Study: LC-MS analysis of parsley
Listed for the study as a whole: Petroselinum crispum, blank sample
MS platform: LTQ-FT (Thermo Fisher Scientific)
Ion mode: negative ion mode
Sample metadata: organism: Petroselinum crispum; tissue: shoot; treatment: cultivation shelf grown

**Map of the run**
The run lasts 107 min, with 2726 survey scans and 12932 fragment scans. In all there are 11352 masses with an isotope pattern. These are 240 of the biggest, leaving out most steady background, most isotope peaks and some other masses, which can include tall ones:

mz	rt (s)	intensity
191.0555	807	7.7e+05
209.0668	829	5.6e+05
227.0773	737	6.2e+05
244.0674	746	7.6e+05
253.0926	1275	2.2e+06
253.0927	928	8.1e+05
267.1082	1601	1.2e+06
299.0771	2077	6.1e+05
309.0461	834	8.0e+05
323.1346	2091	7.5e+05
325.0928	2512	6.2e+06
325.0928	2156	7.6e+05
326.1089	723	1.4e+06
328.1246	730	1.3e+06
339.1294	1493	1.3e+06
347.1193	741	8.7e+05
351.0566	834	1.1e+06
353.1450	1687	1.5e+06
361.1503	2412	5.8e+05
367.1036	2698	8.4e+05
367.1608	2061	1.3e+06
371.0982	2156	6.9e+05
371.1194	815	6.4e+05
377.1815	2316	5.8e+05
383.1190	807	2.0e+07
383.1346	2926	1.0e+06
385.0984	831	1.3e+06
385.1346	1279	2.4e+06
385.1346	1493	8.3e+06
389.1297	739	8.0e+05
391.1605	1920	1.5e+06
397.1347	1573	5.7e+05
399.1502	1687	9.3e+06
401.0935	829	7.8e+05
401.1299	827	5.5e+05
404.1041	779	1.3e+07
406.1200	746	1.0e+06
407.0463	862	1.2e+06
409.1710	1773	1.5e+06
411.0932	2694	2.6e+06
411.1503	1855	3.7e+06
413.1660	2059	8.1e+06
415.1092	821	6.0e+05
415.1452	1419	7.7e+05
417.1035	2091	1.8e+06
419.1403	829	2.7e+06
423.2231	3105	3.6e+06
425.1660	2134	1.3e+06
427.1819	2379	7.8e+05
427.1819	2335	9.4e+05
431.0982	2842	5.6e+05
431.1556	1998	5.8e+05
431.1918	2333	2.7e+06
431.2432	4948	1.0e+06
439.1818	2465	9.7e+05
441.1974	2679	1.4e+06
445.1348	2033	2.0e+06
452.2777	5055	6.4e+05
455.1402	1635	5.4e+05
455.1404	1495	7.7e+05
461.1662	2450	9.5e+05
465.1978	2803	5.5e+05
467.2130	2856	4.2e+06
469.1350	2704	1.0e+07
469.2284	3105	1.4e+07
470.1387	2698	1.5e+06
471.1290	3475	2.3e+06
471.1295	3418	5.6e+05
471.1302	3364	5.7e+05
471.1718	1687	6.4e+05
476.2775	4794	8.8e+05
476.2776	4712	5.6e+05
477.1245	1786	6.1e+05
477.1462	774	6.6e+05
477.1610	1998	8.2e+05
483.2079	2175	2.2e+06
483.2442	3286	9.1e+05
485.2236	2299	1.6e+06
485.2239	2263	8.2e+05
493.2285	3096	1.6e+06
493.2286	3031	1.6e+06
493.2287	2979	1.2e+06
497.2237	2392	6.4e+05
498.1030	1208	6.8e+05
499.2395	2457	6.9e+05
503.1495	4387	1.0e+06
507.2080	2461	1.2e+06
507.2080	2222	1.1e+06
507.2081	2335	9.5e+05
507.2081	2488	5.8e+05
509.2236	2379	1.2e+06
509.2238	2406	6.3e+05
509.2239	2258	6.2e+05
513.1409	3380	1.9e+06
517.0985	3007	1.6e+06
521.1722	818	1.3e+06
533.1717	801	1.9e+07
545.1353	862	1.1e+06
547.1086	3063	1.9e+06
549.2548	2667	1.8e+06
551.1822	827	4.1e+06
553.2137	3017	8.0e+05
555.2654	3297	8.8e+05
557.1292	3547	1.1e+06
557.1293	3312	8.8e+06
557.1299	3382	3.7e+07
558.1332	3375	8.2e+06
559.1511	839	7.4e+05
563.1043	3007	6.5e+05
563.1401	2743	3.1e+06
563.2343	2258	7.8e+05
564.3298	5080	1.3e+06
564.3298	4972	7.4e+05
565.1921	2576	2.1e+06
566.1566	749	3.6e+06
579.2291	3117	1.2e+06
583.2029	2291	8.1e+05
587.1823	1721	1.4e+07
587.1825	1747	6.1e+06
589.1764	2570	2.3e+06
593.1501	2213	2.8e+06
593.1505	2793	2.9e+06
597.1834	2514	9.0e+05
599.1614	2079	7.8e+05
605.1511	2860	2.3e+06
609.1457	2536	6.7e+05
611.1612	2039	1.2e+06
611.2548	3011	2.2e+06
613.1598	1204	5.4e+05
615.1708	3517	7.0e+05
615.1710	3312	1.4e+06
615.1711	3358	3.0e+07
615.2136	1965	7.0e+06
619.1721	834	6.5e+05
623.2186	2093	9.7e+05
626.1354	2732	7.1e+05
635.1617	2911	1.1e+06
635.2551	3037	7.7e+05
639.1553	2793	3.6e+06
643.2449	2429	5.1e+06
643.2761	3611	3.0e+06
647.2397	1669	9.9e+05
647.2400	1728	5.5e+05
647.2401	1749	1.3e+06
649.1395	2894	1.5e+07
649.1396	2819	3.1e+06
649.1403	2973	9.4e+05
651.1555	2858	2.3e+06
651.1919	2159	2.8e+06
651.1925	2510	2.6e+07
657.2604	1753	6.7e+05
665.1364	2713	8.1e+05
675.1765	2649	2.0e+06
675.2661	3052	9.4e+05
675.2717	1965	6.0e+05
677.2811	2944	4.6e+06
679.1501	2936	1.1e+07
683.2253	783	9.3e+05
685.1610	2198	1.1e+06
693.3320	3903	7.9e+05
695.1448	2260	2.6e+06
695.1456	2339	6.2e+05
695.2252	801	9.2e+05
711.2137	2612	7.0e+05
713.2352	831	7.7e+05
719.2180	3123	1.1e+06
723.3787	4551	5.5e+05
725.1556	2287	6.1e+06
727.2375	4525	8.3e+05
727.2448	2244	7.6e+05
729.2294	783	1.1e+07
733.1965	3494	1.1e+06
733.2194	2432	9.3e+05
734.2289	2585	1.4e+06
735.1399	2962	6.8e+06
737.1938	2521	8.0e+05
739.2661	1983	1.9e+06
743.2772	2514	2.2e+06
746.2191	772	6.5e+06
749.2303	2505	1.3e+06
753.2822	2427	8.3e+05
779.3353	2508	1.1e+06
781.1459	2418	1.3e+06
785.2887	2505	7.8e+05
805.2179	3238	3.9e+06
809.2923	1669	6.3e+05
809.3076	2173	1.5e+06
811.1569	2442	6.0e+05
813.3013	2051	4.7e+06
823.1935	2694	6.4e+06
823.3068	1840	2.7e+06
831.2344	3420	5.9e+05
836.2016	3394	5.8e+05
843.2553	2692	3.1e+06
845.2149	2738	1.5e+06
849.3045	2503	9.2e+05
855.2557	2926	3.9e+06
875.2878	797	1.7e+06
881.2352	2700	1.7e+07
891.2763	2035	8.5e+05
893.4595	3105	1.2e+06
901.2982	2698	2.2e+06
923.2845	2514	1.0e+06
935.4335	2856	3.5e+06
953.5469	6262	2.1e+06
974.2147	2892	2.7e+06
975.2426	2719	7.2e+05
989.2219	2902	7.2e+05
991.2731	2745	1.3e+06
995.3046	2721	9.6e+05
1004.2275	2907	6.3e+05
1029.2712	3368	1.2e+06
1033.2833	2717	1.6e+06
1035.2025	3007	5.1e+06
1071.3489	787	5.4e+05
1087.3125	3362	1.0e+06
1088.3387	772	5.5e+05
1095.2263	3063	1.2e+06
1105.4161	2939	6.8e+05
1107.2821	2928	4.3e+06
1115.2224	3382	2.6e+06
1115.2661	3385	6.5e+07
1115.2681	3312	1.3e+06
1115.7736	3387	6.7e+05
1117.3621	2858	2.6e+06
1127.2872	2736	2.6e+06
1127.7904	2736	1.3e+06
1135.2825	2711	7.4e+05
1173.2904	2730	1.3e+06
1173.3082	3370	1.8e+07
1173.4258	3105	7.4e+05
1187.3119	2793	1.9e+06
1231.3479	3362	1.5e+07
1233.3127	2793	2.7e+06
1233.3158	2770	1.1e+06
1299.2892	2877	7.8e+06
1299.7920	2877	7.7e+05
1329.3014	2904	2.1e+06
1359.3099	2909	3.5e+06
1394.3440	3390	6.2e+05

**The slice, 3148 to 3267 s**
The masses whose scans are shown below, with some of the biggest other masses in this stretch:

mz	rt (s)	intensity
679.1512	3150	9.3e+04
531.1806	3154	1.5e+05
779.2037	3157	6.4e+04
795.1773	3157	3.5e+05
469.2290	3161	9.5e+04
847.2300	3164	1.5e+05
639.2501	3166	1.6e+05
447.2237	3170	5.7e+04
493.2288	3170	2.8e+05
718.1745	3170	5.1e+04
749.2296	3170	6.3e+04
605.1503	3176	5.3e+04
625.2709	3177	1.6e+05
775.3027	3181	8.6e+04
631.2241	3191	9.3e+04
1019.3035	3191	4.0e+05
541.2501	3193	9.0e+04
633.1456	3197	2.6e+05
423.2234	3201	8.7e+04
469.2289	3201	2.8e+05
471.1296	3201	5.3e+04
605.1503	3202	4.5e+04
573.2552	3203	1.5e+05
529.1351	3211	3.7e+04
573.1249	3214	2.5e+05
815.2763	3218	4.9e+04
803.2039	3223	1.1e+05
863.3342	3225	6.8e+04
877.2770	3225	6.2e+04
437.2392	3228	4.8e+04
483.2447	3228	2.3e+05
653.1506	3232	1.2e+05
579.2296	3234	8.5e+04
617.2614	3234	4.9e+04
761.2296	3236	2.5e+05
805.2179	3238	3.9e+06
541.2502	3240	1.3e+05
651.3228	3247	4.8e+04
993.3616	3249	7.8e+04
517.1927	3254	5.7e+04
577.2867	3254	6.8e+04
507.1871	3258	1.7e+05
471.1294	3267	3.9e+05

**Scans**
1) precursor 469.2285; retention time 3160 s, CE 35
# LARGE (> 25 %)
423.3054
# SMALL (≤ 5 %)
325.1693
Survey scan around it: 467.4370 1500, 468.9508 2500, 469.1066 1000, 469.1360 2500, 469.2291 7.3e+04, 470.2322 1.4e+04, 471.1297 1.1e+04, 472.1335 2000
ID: Ion formula probably C20H37O12-. Another ion of the same compound would help confirm this. Much of the strong signal is not assigned to this ion.

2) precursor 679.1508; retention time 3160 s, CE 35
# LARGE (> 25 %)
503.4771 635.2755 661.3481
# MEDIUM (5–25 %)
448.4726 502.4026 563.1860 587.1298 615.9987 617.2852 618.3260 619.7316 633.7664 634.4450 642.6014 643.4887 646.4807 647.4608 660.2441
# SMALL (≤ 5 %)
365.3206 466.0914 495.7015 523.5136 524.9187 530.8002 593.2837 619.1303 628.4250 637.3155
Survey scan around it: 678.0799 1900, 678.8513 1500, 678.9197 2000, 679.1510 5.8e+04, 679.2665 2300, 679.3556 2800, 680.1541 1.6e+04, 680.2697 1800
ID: Ion formula probably C30H31O18-. Much of the strong signal is not assigned to this ion.

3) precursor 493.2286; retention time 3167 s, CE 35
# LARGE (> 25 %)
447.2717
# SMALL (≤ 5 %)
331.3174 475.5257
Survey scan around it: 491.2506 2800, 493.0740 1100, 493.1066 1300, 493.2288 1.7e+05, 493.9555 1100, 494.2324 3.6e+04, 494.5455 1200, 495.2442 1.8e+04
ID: Ion formula probably C22H37O12-. This scan alone may not settle the call. Much of the strong signal is not assigned to this ion.

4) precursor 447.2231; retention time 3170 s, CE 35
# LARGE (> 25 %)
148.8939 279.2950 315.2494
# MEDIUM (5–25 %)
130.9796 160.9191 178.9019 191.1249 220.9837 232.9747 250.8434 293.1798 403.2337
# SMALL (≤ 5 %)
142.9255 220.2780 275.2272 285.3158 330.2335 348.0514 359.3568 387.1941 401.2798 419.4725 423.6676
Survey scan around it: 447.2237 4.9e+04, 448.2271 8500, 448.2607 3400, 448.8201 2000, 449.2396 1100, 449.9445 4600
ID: Composition C21H35O10-; not identified further. This scan alone may not settle the call. Much of the strong signal is not assigned to this ion.

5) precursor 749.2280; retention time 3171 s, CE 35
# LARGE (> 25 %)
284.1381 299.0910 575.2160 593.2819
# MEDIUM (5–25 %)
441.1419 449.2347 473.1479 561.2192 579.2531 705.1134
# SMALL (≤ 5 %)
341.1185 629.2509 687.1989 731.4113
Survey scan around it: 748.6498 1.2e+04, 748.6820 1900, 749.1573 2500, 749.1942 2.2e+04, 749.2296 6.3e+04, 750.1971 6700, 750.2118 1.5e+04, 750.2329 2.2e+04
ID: Ranked ion formulas (unconfirmed): C29H42N4O17P- 0.15.

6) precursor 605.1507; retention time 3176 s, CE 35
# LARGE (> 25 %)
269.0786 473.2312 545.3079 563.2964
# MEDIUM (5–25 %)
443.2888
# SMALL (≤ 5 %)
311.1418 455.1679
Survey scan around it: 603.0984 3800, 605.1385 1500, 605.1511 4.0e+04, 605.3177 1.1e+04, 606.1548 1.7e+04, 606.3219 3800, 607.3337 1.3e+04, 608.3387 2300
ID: Composition C28H29O15-; not identified further. This scan alone may not settle the call. Much of the strong signal is not assigned to this ion.

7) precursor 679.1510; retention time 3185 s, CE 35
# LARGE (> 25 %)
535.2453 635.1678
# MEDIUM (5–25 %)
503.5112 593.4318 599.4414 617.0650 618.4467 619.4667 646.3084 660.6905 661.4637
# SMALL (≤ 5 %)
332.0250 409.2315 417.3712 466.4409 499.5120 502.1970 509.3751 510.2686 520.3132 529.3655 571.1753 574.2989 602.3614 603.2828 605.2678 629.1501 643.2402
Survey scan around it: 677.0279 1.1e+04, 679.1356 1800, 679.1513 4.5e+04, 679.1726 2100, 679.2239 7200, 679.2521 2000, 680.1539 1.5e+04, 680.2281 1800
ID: Ion formula probably C30H31O18-.

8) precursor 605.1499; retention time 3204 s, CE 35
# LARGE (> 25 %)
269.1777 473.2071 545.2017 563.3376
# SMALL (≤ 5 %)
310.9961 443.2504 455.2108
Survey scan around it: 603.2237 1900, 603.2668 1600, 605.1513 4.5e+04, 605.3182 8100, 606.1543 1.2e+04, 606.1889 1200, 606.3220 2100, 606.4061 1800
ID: Ion formula probably C28H29O15-. This scan alone may not settle the call. Much of the strong signal is not assigned to this ion.

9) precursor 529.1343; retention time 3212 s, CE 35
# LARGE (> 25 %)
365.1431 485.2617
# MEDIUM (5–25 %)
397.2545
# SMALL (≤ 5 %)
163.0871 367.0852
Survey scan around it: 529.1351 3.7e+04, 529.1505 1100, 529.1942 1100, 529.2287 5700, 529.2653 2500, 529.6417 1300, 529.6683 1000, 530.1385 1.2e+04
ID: Ion formula probably C26H25O12-. Another ion of the same compound would help confirm this.

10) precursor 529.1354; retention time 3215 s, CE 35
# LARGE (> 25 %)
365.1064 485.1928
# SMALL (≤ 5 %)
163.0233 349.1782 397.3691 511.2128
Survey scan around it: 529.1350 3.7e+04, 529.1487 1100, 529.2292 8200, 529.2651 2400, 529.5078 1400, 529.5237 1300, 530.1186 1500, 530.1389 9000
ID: Ion formula probably C26H25O12-. Another ion of the same compound would help confirm this.

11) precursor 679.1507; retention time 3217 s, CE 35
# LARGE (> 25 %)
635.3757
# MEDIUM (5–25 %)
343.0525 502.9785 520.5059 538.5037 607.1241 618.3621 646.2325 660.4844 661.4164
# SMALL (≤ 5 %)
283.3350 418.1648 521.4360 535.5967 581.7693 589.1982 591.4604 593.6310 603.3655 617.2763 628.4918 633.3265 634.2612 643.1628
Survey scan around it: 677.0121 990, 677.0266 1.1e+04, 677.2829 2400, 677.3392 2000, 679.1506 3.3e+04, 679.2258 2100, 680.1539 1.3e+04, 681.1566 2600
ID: Ion formula probably C30H31O18-. Much of the strong signal is not assigned to this ion.

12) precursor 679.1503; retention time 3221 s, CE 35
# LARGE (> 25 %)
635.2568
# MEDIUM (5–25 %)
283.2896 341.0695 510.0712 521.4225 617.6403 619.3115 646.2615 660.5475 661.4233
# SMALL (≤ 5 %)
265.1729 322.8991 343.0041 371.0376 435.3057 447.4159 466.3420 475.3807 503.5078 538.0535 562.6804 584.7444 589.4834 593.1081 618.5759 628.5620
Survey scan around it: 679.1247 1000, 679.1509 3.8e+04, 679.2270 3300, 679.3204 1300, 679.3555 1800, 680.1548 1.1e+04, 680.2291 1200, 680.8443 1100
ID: Ion formula probably C30H31O18-. Much of the strong signal is not assigned to this ion.

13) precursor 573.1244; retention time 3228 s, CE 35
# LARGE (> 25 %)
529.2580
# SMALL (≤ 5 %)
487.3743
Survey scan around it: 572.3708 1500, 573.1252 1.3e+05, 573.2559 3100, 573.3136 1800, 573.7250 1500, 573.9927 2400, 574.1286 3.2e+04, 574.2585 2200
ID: Ion formula probably C27H25O14-. Another ion of the same compound would help confirm this. Much of the strong signal is not assigned to this ion.

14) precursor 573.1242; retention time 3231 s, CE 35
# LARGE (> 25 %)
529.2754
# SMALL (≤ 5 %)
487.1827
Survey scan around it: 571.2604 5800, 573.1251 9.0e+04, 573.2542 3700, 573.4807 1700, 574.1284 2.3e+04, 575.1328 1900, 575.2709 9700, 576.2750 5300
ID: Ion formula probably C27H25O14-. Another ion of the same compound would help confirm this. Much of the strong signal is not assigned to this ion.

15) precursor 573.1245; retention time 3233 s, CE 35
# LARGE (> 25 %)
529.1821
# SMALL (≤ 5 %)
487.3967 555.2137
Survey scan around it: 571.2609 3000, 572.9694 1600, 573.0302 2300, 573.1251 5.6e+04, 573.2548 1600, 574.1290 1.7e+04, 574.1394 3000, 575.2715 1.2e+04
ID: Ion formula probably C27H25O14-. Another ion of the same compound would help confirm this. Much of the strong signal is not assigned to this ion.

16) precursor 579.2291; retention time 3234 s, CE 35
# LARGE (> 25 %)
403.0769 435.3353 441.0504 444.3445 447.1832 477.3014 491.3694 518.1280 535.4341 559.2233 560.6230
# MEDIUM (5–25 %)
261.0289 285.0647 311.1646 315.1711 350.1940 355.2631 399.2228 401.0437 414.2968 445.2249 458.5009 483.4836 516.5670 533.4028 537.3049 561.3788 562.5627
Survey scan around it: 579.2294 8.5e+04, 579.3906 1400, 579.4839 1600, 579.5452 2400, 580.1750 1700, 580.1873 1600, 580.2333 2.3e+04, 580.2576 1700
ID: Ion formula probably C25H39O15-. Much of the strong signal is not assigned to this ion.

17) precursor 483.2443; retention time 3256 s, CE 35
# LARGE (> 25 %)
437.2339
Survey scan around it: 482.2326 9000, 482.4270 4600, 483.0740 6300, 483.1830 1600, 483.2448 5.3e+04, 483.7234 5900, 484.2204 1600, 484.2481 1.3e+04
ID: Ion formula probably C21H39O12-. Another ion of the same compound would help confirm this.

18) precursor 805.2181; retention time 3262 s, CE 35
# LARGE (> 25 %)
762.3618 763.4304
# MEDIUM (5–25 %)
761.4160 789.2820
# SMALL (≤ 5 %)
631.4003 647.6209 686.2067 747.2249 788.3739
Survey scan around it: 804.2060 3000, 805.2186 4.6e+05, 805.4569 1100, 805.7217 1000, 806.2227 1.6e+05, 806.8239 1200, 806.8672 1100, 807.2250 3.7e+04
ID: Ion formula probably C37H41O20-. This scan alone may not settle the call. Much of the strong signal is not assigned to this ion.

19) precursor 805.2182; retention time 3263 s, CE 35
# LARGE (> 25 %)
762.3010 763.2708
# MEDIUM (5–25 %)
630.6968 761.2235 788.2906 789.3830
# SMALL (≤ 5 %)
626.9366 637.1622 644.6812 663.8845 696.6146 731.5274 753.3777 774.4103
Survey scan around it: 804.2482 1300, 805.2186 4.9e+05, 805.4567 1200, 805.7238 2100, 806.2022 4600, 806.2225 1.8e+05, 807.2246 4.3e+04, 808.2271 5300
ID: Ion formula probably C37H41O20-. This scan alone may not settle the call. Much of the strong signal is not assigned to this ion.

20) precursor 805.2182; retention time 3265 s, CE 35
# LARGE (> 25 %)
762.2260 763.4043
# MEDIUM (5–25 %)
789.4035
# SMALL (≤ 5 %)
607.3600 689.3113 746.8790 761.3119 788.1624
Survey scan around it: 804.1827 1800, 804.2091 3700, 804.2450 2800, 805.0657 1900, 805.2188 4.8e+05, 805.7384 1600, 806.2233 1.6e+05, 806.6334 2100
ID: Ion formula probably C37H41O20-. This scan alone may not settle the call. Much of the strong signal is not assigned to this ion.

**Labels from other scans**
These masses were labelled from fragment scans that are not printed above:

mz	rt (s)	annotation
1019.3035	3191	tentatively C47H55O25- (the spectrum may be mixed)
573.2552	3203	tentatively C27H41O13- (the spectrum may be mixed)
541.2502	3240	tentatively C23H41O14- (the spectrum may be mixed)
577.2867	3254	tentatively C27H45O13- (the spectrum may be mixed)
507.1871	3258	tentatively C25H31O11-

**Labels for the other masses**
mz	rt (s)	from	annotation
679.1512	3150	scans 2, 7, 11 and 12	tentatively C30H31O18- (the spectrum may be mixed)
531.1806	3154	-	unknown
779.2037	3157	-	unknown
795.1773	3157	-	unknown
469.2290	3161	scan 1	tentatively C20H37O12- (the spectrum may be mixed)
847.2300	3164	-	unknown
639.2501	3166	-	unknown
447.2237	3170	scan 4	probably C21H35O10- (the spectrum may be mixed)
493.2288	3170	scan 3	tentatively C22H37O12- (the spectrum may be mixed)
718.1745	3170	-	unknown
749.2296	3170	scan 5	unknown
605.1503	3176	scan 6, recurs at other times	probably C28H29O15- (the spectrum may be mixed) (perhaps background, or a peak's tail)
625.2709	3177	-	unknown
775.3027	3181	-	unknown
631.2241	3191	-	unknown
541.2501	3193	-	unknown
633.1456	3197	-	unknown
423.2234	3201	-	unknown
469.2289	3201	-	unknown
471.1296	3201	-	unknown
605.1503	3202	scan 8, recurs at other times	tentatively C28H29O15- (the spectrum may be mixed) (perhaps background, or a peak's tail)
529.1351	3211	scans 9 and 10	tentatively C26H25O12-
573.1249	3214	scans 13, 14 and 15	tentatively C27H25O14- (the spectrum may be mixed)
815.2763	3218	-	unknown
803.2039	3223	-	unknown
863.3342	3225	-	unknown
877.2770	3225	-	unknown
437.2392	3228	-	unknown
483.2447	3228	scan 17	tentatively C21H39O12-
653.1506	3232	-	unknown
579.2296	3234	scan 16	tentatively C25H39O15- (the spectrum may be mixed)
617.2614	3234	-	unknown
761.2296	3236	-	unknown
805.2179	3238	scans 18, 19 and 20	tentatively C37H41O20- (the spectrum may be mixed)
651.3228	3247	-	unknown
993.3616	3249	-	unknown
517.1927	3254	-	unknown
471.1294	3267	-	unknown